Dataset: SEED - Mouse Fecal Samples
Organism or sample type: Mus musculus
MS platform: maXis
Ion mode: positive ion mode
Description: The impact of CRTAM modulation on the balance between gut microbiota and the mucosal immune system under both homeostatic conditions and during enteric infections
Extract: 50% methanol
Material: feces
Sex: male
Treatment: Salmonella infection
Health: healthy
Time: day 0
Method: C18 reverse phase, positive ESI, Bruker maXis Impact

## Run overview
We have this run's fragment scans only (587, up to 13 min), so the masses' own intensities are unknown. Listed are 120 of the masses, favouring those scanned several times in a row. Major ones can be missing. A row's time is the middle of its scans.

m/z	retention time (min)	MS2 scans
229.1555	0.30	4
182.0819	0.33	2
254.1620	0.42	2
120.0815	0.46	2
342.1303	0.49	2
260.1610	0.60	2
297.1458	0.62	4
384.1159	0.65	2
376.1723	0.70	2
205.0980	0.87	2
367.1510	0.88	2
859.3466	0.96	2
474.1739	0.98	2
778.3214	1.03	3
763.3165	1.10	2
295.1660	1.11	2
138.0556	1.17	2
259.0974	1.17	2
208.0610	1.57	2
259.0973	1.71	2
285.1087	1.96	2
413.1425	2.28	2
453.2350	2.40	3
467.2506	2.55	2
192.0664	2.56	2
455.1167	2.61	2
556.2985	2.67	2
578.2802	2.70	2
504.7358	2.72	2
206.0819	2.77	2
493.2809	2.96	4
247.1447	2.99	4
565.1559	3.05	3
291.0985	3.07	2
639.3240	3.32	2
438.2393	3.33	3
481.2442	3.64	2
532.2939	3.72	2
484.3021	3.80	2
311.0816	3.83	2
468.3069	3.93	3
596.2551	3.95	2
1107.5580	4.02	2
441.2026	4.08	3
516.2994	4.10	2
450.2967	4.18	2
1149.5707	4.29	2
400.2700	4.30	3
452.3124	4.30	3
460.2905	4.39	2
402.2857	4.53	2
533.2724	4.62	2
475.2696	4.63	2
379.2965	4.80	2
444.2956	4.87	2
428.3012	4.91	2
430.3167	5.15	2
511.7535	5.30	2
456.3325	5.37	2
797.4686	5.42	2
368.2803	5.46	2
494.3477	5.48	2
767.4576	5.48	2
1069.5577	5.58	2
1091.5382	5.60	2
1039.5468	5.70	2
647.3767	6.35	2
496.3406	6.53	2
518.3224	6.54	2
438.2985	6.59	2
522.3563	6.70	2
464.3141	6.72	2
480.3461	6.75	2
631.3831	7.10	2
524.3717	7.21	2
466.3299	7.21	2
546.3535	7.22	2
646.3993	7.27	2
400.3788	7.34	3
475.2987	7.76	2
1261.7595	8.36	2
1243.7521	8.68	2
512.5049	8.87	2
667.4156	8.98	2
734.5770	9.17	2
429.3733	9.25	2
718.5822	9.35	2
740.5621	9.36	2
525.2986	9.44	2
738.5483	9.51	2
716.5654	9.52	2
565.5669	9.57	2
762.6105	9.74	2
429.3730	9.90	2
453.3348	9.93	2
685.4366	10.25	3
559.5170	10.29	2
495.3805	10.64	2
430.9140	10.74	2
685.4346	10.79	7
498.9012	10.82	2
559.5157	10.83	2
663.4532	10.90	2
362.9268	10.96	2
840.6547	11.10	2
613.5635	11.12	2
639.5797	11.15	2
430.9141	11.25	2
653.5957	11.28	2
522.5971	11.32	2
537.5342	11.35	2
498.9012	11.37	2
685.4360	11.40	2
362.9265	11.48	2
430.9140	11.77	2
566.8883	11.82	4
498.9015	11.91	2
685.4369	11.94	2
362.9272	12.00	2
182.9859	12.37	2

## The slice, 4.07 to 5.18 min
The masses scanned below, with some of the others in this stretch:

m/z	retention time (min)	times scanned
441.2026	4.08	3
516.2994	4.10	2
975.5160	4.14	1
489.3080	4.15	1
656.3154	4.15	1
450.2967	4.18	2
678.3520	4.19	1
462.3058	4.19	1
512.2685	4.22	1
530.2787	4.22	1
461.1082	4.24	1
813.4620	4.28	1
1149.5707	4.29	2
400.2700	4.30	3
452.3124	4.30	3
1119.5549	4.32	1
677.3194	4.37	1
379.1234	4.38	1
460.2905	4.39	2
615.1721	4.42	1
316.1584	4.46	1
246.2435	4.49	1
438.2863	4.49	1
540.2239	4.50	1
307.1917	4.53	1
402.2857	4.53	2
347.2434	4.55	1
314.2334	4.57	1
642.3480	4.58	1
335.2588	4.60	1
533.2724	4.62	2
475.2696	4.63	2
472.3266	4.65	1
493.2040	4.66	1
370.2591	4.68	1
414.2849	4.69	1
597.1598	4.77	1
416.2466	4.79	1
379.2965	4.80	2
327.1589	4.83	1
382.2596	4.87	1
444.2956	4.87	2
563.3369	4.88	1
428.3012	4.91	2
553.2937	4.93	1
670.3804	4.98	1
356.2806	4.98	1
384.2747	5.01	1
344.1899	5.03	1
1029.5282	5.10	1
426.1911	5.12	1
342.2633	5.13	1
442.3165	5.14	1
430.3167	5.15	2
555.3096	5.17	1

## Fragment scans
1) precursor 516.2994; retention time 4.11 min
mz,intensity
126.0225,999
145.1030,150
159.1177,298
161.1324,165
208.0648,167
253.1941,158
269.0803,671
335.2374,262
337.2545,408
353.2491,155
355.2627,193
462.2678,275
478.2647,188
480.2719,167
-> [M+H]+ of C26H45NO7S; probably taurohyocholic acid, CC(CCC(=O)NCCS(=O)(=O)O)C1CCC2C3C(O)C(O)C4CC(O)CCC4(C)C3CCC12C or a near isomer. Likely class: Steroids and steroid derivatives.
Ranked candidates for C26H45NO7S [M+H]+:
  taurohyocholic acid, CC(CCC(=O)NCCS(=O)(=O)O)C1CCC2C3C(O)C(O)C4CC(O)CCC4(C)C3CCC12C 0.45
  CC(CCC(=O)NCCS(=O)(=O)O)C1CCC2C3(O)CCC4CC(O)CCC4(C)C3CC(O)C12C 0.08
  CC(CCC(=O)NCCS(=O)(=O)O)C1CCC2(O)C3C(O)CC4CC(O)CCC4(C)C3CCC12C 0.03
  something else 0.44
Assigned peaks:
  462.2678 C26H40NO4S+ (loss of 3 H2O)
  353.2491 C24H33O2+
  337.2545 C24H33O+
  335.2374 C24H31O+
  208.0648 C7H14NO4S+
  161.1324 C12H17+
  159.1177 C12H15+
  126.0225 C2H8NO3S+

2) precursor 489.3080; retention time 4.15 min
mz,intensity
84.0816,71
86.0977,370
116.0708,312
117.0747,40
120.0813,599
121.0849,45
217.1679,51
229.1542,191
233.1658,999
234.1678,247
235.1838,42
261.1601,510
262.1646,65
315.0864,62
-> C26H41N4O5+; most likely C26H40N4O5 as [M+H]+. No structure assigned.
Assigned peaks:
  261.1601 C15H21N2O2+
  233.1658 C14H21N2O+
  120.0813 C8H10N+
  116.0708 C5H10NO2+
  86.0977 C5H12N+
  84.0816 C5H10N+

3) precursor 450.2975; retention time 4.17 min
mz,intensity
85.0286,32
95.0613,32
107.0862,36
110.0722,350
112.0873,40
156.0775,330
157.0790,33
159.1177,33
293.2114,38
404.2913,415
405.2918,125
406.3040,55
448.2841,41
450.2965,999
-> C24H40N3O5+; most likely C24H39N3O5 as [M+H]+. No structure assigned.
Assigned peaks:
  450.2965 C24H40N3O5+ precursor
  404.2913 C23H38N3O3+ (loss of CH2O2)
  159.1177 C12H15+
  156.0775 C6H10N3O2+
  112.0873 C5H10N3+
  110.0722 C5H8N3+
  107.0862 C8H11+
  95.0613 C5H7N2+
  85.0286 C4H5O2+

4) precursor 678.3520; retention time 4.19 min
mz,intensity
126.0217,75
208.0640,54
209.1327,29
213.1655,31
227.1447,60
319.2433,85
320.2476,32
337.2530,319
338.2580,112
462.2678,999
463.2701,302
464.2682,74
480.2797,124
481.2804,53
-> C32H56NO12S+; most likely C32H55NO12S as [M+H]+. No structure assigned.
Ranked candidates for C32H55NO12S [M+H]+:
  CC(CCC(=O)NCCS(=O)(=O)O)C1CCC2C3C(O)CC4CC(OC5OC(CO)C(O)C(O)C5O)CCC4(C)C3CC(O)C12C 0.43
  something else 0.57
Assigned peaks:
  480.2797 C26H42NO5S+
  337.2530 C24H33O+
  319.2433 C24H31+
  227.1447 C16H19O+
  208.0640 C7H14NO4S+
  126.0217 C2H8NO3S+

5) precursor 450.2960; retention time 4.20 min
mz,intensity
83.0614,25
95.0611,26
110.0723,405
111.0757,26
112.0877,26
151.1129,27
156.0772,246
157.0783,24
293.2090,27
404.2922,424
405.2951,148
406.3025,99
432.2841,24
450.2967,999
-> C24H40N3O5+; most likely C24H39N3O5 as [M+H]+. No structure assigned.
Assigned peaks:
  450.2967 C24H40N3O5+ precursor
  404.2922 C23H38N3O3+ (loss of CH2O2)
  293.2090 C13H29N2O5+
  156.0772 C6H10N3O2+
  151.1129 C10H15O+
  112.0877 C5H10N3+
  110.0723 C5H8N3+
  95.0611 C5H7N2+
  83.0614 C4H7N2+

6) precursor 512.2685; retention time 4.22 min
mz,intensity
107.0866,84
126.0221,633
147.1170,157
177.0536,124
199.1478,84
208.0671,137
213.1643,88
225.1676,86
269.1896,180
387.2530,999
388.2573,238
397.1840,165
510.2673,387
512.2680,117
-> Ion formula C26H42NO7S+; adduct and structure open.
Assigned peaks:
  512.2680 C26H42NO7S+ precursor
  397.1840 C24H29O3S+
  387.2530 C24H35O4+
  225.1676 C14H25S+
  213.1643 C16H21+
  147.1170 C11H15+
  126.0221 C2H8NO3S+
  107.0866 C8H11+

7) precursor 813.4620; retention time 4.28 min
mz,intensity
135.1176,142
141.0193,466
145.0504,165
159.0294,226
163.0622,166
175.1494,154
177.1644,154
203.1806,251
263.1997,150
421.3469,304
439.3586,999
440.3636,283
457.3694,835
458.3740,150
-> [M+H]+ of C42H68O15; a weak lead is Kudzusaponin SA1, CC1(C)CC2C3=CCC4C5(C)CCC(OC6OC(C(=O)O)C(O)C(O)C6OC6OC(CO)C(O)C(O)C6O)C(C)(CO)C5CCC4(C)C3(C)CCC2(C)C(O)C1O or something close to it.
Ranked candidates for C42H68O15 [M+H]+:
  Kudzusaponin SA1, CC1(C)CC2C3=CCC4C5(C)CCC(OC6OC(C(=O)O)C(O)C(O)C6OC6OC(CO)C(O)C(O)C6O)C(C)(CO)C5CCC4(C)C3(C)CCC2(C)C(O)C1O 0.35
  CC1(CO)CCC2(CO)C(O)CC3(C)C(=CCC4C5(C)CCC(OC6OC(C(=O)O)C(O)C(OC7OC(CO)C(O)C(O)C7O)C6O)C(C)(C)C5CCC43C)C2C1 0.04
  CC1(CO)CC(O)C2(C)CCC3(C)C(=CCC4C5(C)CCC(OC6OC(C(=O)O)C(O)C(O)C6OC6OC(CO)C(O)C(O)C6O)C(C)(CO)C5CCC43C)C2C1 0.04
  something else 0.57
Assigned peaks:
  457.3694 C30H49O3+
  439.3586 C30H47O2+
  421.3469 C30H45O+
  203.1806 C15H23+
  177.1644 C13H21+
  175.1494 C13H19+
  159.0294 C6H7O5+
  145.0504 C6H9O4+
  141.0193 C6H5O4+
  135.1176 C10H15+

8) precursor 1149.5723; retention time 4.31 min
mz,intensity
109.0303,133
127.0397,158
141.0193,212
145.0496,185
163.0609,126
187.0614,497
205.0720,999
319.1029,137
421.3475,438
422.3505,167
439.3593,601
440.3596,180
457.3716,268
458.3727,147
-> [M+H]+ of C55H88O25; a weak lead is CC(=O)OC1C(OC2OC(C)C(O)C(O)C2O)C(C)(C)CC2C3=CCC4C5(C)CCC(OC6OC(C(=O)O)C(O)C(OC7OC(CO)C(O)C7O)C6OC6OC(CO)C(O)C(O)C6O)C(C)(C)C5CCC4(C)C3(C)CC(O)C21CO or something close to it.
Assigned peaks:
  457.3716 C30H49O3+
  439.3593 C30H47O2+
  421.3475 C30H45O+
  319.1029 C13H19O9+
  205.0720 C8H13O6+
  187.0614 C8H11O5+
  163.0609 C6H11O5+
  145.0496 C6H9O4+
  141.0193 C6H5O4+
  127.0397 C6H7O3+

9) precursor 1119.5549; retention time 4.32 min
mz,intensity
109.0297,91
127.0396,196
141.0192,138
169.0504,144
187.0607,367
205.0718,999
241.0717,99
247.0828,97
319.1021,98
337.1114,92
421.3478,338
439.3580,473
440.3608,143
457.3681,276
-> C54H87O24+; most likely C54H86O24 as [M+H]+. No structure assigned.
Assigned peaks:
  457.3681 C30H49O3+
  439.3580 C30H47O2+
  421.3478 C30H45O+
  247.0828 C10H15O7+
  241.0717 C11H13O6+
  205.0718 C8H13O6+
  187.0607 C8H11O5+
  169.0504 C8H9O4+
  141.0192 C6H5O4+
  127.0396 C6H7O3+
  109.0297 C6H5O2+

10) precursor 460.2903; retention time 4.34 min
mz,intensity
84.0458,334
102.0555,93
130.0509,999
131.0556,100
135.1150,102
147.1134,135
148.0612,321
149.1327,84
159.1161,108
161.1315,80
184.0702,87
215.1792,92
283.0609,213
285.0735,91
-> Ion formula probably C23H42NO8+.
Assigned peaks:
  149.1327 C11H17+
  148.0612 C5H10NO4+
  130.0509 C5H8NO3+
  102.0555 C4H8NO2+

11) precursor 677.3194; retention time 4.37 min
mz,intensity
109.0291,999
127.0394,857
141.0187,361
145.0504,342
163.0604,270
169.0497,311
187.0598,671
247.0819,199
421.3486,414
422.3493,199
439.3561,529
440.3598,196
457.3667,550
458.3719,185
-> Small ions: 109.0291 C6H5O2+.

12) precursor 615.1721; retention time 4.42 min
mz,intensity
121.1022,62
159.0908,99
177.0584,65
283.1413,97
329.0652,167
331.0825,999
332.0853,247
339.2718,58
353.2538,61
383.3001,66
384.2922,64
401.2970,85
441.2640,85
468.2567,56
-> Small ions: 121.1022 C9H13+.

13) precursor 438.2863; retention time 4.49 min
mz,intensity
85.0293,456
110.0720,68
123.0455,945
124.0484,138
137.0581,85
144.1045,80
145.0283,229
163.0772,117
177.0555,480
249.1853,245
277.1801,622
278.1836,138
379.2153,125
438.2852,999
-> Ion formula probably C24H40NO6+.
Assigned peaks:
  438.2852 C24H40NO6+ precursor
  277.1801 C17H25O3+
  249.1853 C16H25O2+
  177.0555 C10H9O3+
  145.0283 C9H5O2+
  123.0455 C7H7O2+
  85.0293 C4H5O2+

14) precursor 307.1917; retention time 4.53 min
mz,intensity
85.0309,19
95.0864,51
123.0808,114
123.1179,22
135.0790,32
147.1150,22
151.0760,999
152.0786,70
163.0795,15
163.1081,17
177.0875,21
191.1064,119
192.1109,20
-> [M+H]+ of C18H26O4; best candidate, uncertain: 5'-Carboxy-gamma-chromanol, Cc1c(O)cc2c(c1C)OC(C)(CCCC(C)C(=O)O)CC2.
Ranked candidates for C18H26O4 [M+H]+:
  5'-Carboxy-gamma-chromanol, Cc1c(O)cc2c(c1C)OC(C)(CCCC(C)C(=O)O)CC2 0.60
  Cc1cc(O)c(C)c2c1OC(C)(CCCC(C)C(=O)O)CC2 (in silico) 0.03
  something else 0.37
Assigned peaks:
  151.0760 C9H11O2+
  123.0808 C8H11O+
  95.0864 C7H11+

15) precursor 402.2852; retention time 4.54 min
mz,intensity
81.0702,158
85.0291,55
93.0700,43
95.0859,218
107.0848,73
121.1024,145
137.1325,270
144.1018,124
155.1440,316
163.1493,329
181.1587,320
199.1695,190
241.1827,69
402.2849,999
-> C21H40NO6+; most likely C21H39NO6 as [M+H]+. No structure assigned.
Assigned peaks:
  402.2849 C21H40NO6+ precursor
  199.1695 C12H23O2+
  181.1587 C12H21O+
  163.1493 C12H19+
  155.1440 C10H19O+
  144.1018 C7H14NO2+
  137.1325 C10H17+
  121.1024 C9H13+
  95.0859 C7H11+
  93.0700 C7H9+
  85.0291 C4H5O2+
  81.0702 C6H9+

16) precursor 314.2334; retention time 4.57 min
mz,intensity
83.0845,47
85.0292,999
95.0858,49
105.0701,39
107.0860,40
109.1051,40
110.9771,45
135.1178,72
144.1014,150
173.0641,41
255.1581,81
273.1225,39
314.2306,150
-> Ion formula C17H32NO4+; adduct and structure open.
Assigned peaks:
  314.2306 C17H32NO4+ precursor
  135.1178 C10H15+
  107.0860 C8H11+
  95.0858 C7H11+
  85.0292 C4H5O2+

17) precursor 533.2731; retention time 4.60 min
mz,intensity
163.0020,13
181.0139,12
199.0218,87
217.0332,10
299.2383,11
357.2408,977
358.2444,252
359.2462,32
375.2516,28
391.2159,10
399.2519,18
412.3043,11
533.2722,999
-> Level 3: related to the [M+Na]+ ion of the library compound, CC(CCC(=O)O)C1CCC2C3CCC4CC(OC5OC(C(=O)O)C(O)C(O)C5O)CCC4(C)C3CC(O)C12C, with -C3H6O (-58.0419 Da). That gives C27H42O9 ([M+Na]+).
Assigned peaks:
  533.2722 C27H42NaO9+ precursor
  399.2519 C23H36NaO4+
  375.2516 C21H36NaO4+
  357.2408 C21H34NaO3+
  299.2383 C21H31O+
  217.0332 C6H10NaO7+
  199.0218 C6H8NaO6+

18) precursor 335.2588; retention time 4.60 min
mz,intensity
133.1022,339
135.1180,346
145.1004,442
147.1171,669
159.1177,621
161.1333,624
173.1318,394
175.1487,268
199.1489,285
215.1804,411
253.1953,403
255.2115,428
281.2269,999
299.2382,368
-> C21H35O3+; most likely C21H34O3 as [M+H]+. No structure assigned.
Ranked candidates for C21H34O3 [M+H]+:
  CC(=O)C1CCC2C3CC(O)C4CC(O)CCC4(C)C3CCC12C 0.17
  5alpha-pregnan-3alpha,11beta-diol-20-one, CC(=O)C1CCC2C3CCC4CC(O)CCC4(C)C3C(O)CC12C 0.15
  CC(=O)C1(O)CCC2C3CCC4CC(O)CCC4(C)C3CCC21C 0.12
  3alpha,12alpha-Dihydroxy-5beta-pregnan-20-one, CC(=O)C1CCC2C3CCC4CC(O)CCC4(C)C3CC(O)C12C 0.09
  CC(=O)C1CC(O)C2C3CCC4CCCCC4(C)C3CC(O)C12C 0.04
  something else 0.43
Assigned peaks:
  299.2382 C21H31O+ (loss of 2 H2O)
  281.2269 C21H29+ (loss of 3 H2O)
  255.2115 C19H27+
  253.1953 C19H25+
  215.1804 C16H23+
  175.1487 C13H19+
  161.1333 C12H17+
  159.1177 C12H15+
  147.1171 C11H15+
  135.1180 C10H15+
  133.1022 C10H13+

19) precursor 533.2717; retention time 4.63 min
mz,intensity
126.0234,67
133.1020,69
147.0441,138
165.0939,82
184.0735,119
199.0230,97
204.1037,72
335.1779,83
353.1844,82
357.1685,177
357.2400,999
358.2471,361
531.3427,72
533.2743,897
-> Ion formula probably C27H42NaO9+.
Assigned peaks:
  533.2743 C27H42NaO9+ precursor
  357.2400 C21H34NaO3+
  357.1685 C19H26NaO5+
  199.0230 C6H8NaO6+
  147.0441 C9H7O2+
  133.1020 C10H13+

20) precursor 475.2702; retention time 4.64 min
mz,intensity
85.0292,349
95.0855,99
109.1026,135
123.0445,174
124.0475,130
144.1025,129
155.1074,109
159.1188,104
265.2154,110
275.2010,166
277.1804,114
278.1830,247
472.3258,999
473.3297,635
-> Ion formula probably C27H39O7+. Much of the strong signal is not assigned to this ion.

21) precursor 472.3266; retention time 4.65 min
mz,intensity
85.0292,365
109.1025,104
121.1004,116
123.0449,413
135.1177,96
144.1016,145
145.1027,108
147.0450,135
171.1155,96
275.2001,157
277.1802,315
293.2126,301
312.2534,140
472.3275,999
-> Tentatively the lipid CAR 18:2;O3 (C25H45NO7, [M+H]+).
Assigned peaks:
  472.3275 C25H46NO7+ precursor
  312.2534 C18H34NO3+
  293.2126 C18H29O3+
  147.0450 C9H7O2+
  145.1027 C11H13+
  144.1016 C7H14NO2+
  135.1177 C10H15+
  123.0449 C7H7O2+
  109.1025 C8H13+
  85.0292 C4H5O2+

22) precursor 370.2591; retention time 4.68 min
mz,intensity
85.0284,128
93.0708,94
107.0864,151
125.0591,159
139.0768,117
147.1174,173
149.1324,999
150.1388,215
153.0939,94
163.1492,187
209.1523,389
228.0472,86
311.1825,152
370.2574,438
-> Ion formula C20H36NO5+; adduct and structure open.
Assigned peaks:
  370.2574 C20H36NO5+ precursor
  163.1492 C12H19+
  149.1324 C11H17+
  147.1174 C11H15+
  139.0768 C8H11O2+
  107.0864 C8H11+
  93.0708 C7H9+
  85.0284 C4H5O2+

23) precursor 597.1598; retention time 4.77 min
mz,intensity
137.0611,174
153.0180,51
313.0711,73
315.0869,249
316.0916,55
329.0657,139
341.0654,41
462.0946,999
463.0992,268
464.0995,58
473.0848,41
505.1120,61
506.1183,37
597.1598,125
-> Ion formula probably C30H29O13+.
Assigned peaks:
  597.1598 C30H29O13+ precursor
  462.0946 C25H18O9+•
  341.0654 C18H13O7+
  329.0657 C17H13O7+
  315.0869 C17H15O6+
  313.0711 C17H13O6+
  153.0180 C7H5O4+
  137.0611 C8H9O2+

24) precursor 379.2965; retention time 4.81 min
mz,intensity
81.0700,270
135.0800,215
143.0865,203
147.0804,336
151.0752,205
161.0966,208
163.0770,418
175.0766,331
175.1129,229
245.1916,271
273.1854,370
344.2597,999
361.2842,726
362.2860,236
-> Ion formula probably C22H39N2O3+.
Assigned peaks:
  344.2597 C22H34NO2+ (loss of H2O + NH3)
  245.1916 C17H25O+
  175.1129 C12H15O+
  175.0766 C11H11O2+
  163.0770 C10H11O2+
  161.0966 C11H13O+
  151.0752 C9H11O2+
  147.0804 C10H11O+
  143.0865 C11H11+
  81.0700 C6H9+

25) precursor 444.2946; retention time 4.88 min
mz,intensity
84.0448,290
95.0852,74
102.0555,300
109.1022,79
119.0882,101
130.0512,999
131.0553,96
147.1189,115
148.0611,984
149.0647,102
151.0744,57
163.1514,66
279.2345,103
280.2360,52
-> [M+H]+ of C23H41NO7; a weak lead is 2-(17-carboxyheptadecanoylamino)pentanedioic acid, O=C(O)CCCCCCCCCCCCCCCCC(=O)NC(CCC(=O)O)C(=O)O or something close to it.
Ranked candidates for C23H41NO7 [M+H]+:
  2-(17-carboxyheptadecanoylamino)pentanedioic acid, O=C(O)CCCCCCCCCCCCCCCCC(=O)NC(CCC(=O)O)C(=O)O 0.17
  O=C(O)CCC(NC(=O)CCCCCCCC1OC1CCCCCCCCO)C(=O)O (in silico) 0.05
  CCCCCCC(O)CC1OC1CCCCCCCC(=O)NC(CCC(=O)O)C(=O)O (in silico) 0.04
  something else 0.74
Assigned peaks:
  279.2345 C18H31O2+
  148.0611 C5H10NO4+
  130.0512 C5H8NO3+
  109.1022 C8H13+
  102.0555 C4H8NO2+
  95.0852 C7H11+
  84.0448 C4H6NO+

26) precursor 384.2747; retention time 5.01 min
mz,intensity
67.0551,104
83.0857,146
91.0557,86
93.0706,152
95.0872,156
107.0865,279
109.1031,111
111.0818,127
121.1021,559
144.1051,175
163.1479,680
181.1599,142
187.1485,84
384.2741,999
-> Ion formula C21H38NO5+; adduct and structure open.
Assigned peaks:
  384.2741 C21H38NO5+ precursor
  187.1485 C14H19+
  181.1599 C12H21O+
  163.1479 C12H19+
  121.1021 C9H13+
  111.0818 C7H11O+
  107.0865 C8H11+
  93.0706 C7H9+
  83.0857 C6H11+
  67.0551 C5H7+

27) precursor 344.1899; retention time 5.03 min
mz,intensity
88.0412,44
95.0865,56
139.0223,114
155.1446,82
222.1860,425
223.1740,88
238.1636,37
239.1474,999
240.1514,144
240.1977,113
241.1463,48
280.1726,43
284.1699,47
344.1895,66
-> Ion formula probably C17H30NO4S+.
Assigned peaks:
  344.1895 C17H30NO4S+ precursor
  284.1699 C15H26NO2S+ (loss of C2H4O2)
  240.1977 C14H26NO2+
  239.1474 C14H23OS+
  222.1860 C14H24NO+
  155.1446 C10H19O+
  139.0223 C7H7OS+
  95.0865 C7H11+

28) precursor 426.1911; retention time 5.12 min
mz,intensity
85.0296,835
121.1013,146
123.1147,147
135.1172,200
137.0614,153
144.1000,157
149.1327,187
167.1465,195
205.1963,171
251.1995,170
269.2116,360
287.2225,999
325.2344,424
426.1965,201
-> Small ions: 149.1327 C11H17+, 135.1172 C10H15+, 121.1013 C9H13+, 85.0296 C4H5O2+.

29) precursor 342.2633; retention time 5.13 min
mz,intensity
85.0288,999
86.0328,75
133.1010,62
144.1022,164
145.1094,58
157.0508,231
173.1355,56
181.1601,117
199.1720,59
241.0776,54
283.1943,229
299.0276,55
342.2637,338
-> Ion formula C19H36NO4+; adduct and structure open.
Assigned peaks:
  342.2637 C19H36NO4+ precursor
  181.1601 C12H21O+
  157.0508 C7H9O4+
  144.1022 C7H14NO2+
  133.1010 C10H13+
  85.0288 C4H5O2+

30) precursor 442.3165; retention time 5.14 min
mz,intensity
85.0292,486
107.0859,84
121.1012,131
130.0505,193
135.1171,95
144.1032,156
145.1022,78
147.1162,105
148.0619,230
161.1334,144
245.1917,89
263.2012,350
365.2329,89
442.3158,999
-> Lipid: CAR 17:2;O2 (C24H43NO6, [M+H]+). Only the carbons, unsaturation and extra oxygens of the chain are known.
Assigned peaks:
  442.3158 C24H44NO6+ precursor
  365.2329 C21H33O5+
  263.2012 C17H27O2+
  161.1334 C12H17+
  148.0619 C5H10NO4+
  145.1022 C11H13+
  144.1032 C7H14NO2+
  135.1171 C10H15+
  130.0505 C5H8NO3+
  121.1012 C9H13+
  107.0859 C8H11+
  85.0292 C4H5O2+

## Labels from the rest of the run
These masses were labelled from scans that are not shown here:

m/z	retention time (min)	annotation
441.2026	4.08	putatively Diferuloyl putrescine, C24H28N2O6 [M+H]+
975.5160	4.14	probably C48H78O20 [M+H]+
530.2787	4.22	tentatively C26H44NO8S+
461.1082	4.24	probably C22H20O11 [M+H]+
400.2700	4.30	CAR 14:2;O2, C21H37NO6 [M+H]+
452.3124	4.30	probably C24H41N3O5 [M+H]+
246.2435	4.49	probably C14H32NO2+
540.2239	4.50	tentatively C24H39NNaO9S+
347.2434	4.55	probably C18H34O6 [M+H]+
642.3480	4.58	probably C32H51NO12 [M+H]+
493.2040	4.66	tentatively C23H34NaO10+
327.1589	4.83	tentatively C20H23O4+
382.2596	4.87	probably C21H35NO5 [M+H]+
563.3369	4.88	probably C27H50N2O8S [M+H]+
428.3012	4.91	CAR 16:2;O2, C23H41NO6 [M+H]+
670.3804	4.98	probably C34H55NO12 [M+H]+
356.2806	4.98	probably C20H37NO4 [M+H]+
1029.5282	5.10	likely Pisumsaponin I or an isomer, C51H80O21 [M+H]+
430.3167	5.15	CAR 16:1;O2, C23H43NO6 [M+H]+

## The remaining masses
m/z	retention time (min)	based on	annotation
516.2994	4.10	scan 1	likely taurohyocholic acid or an isomer, C26H45NO7S [M+H]+
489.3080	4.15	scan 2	probably C26H40N4O5 [M+H]+
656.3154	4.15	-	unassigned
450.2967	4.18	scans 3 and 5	probably C24H39N3O5 [M+H]+
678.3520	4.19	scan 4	probably C32H55NO12S [M+H]+
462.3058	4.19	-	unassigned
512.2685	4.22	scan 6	C26H42NO7S+
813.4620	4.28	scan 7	tentatively Kudzusaponin SA1 or an isomer, C42H68O15 [M+H]+
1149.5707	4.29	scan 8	tentatively CC(=O)OC1C(OC2OC(C)C(O)C(O)C2O)C(C)(C)CC2C3=CCC4C5(C)CCC(OC6OC(C(=O)O)C(O)C(OC7OC(CO)C(O)C7O)C6OC6OC(CO)C(O)C(O)C6O)C(C)(C)C5CCC4(C)C3(C)CC(O)C21CO or an isomer, C55H88O25 [M+H]+
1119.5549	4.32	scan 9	probably C54H86O24 [M+H]+
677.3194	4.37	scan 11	unassigned
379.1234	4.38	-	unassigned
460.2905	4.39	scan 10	tentatively C23H42NO8+
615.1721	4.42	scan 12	unassigned
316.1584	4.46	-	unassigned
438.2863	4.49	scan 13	tentatively C24H40NO6+
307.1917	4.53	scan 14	tentatively 5'-Carboxy-gamma-chromanol, C18H26O4 [M+H]+
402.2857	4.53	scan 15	probably C21H39NO6 [M+H]+
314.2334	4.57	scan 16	C17H32NO4+
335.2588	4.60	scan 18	probably C21H34O3 [M+H]+
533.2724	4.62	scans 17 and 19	probably C27H42O9 [M+Na]+
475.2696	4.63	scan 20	tentatively C27H39O7+ (the spectrum may be mixed)
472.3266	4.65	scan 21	tentatively CAR 18:2;O3, C25H45NO7 [M+H]+
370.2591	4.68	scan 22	C20H36NO5+
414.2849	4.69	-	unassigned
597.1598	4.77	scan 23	tentatively C30H29O13+
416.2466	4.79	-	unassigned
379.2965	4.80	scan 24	tentatively C22H39N2O3+
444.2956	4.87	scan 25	tentatively 2-(17-carboxyheptadecanoylamino)pentanedioic acid or an isomer, C23H41NO7 [M+H]+
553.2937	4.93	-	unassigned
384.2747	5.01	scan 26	C21H38NO5+
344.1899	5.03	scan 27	tentatively C17H30NO4S+
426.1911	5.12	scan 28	unassigned
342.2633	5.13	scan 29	C19H36NO4+
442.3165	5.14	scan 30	CAR 17:2;O2, C24H43NO6 [M+H]+
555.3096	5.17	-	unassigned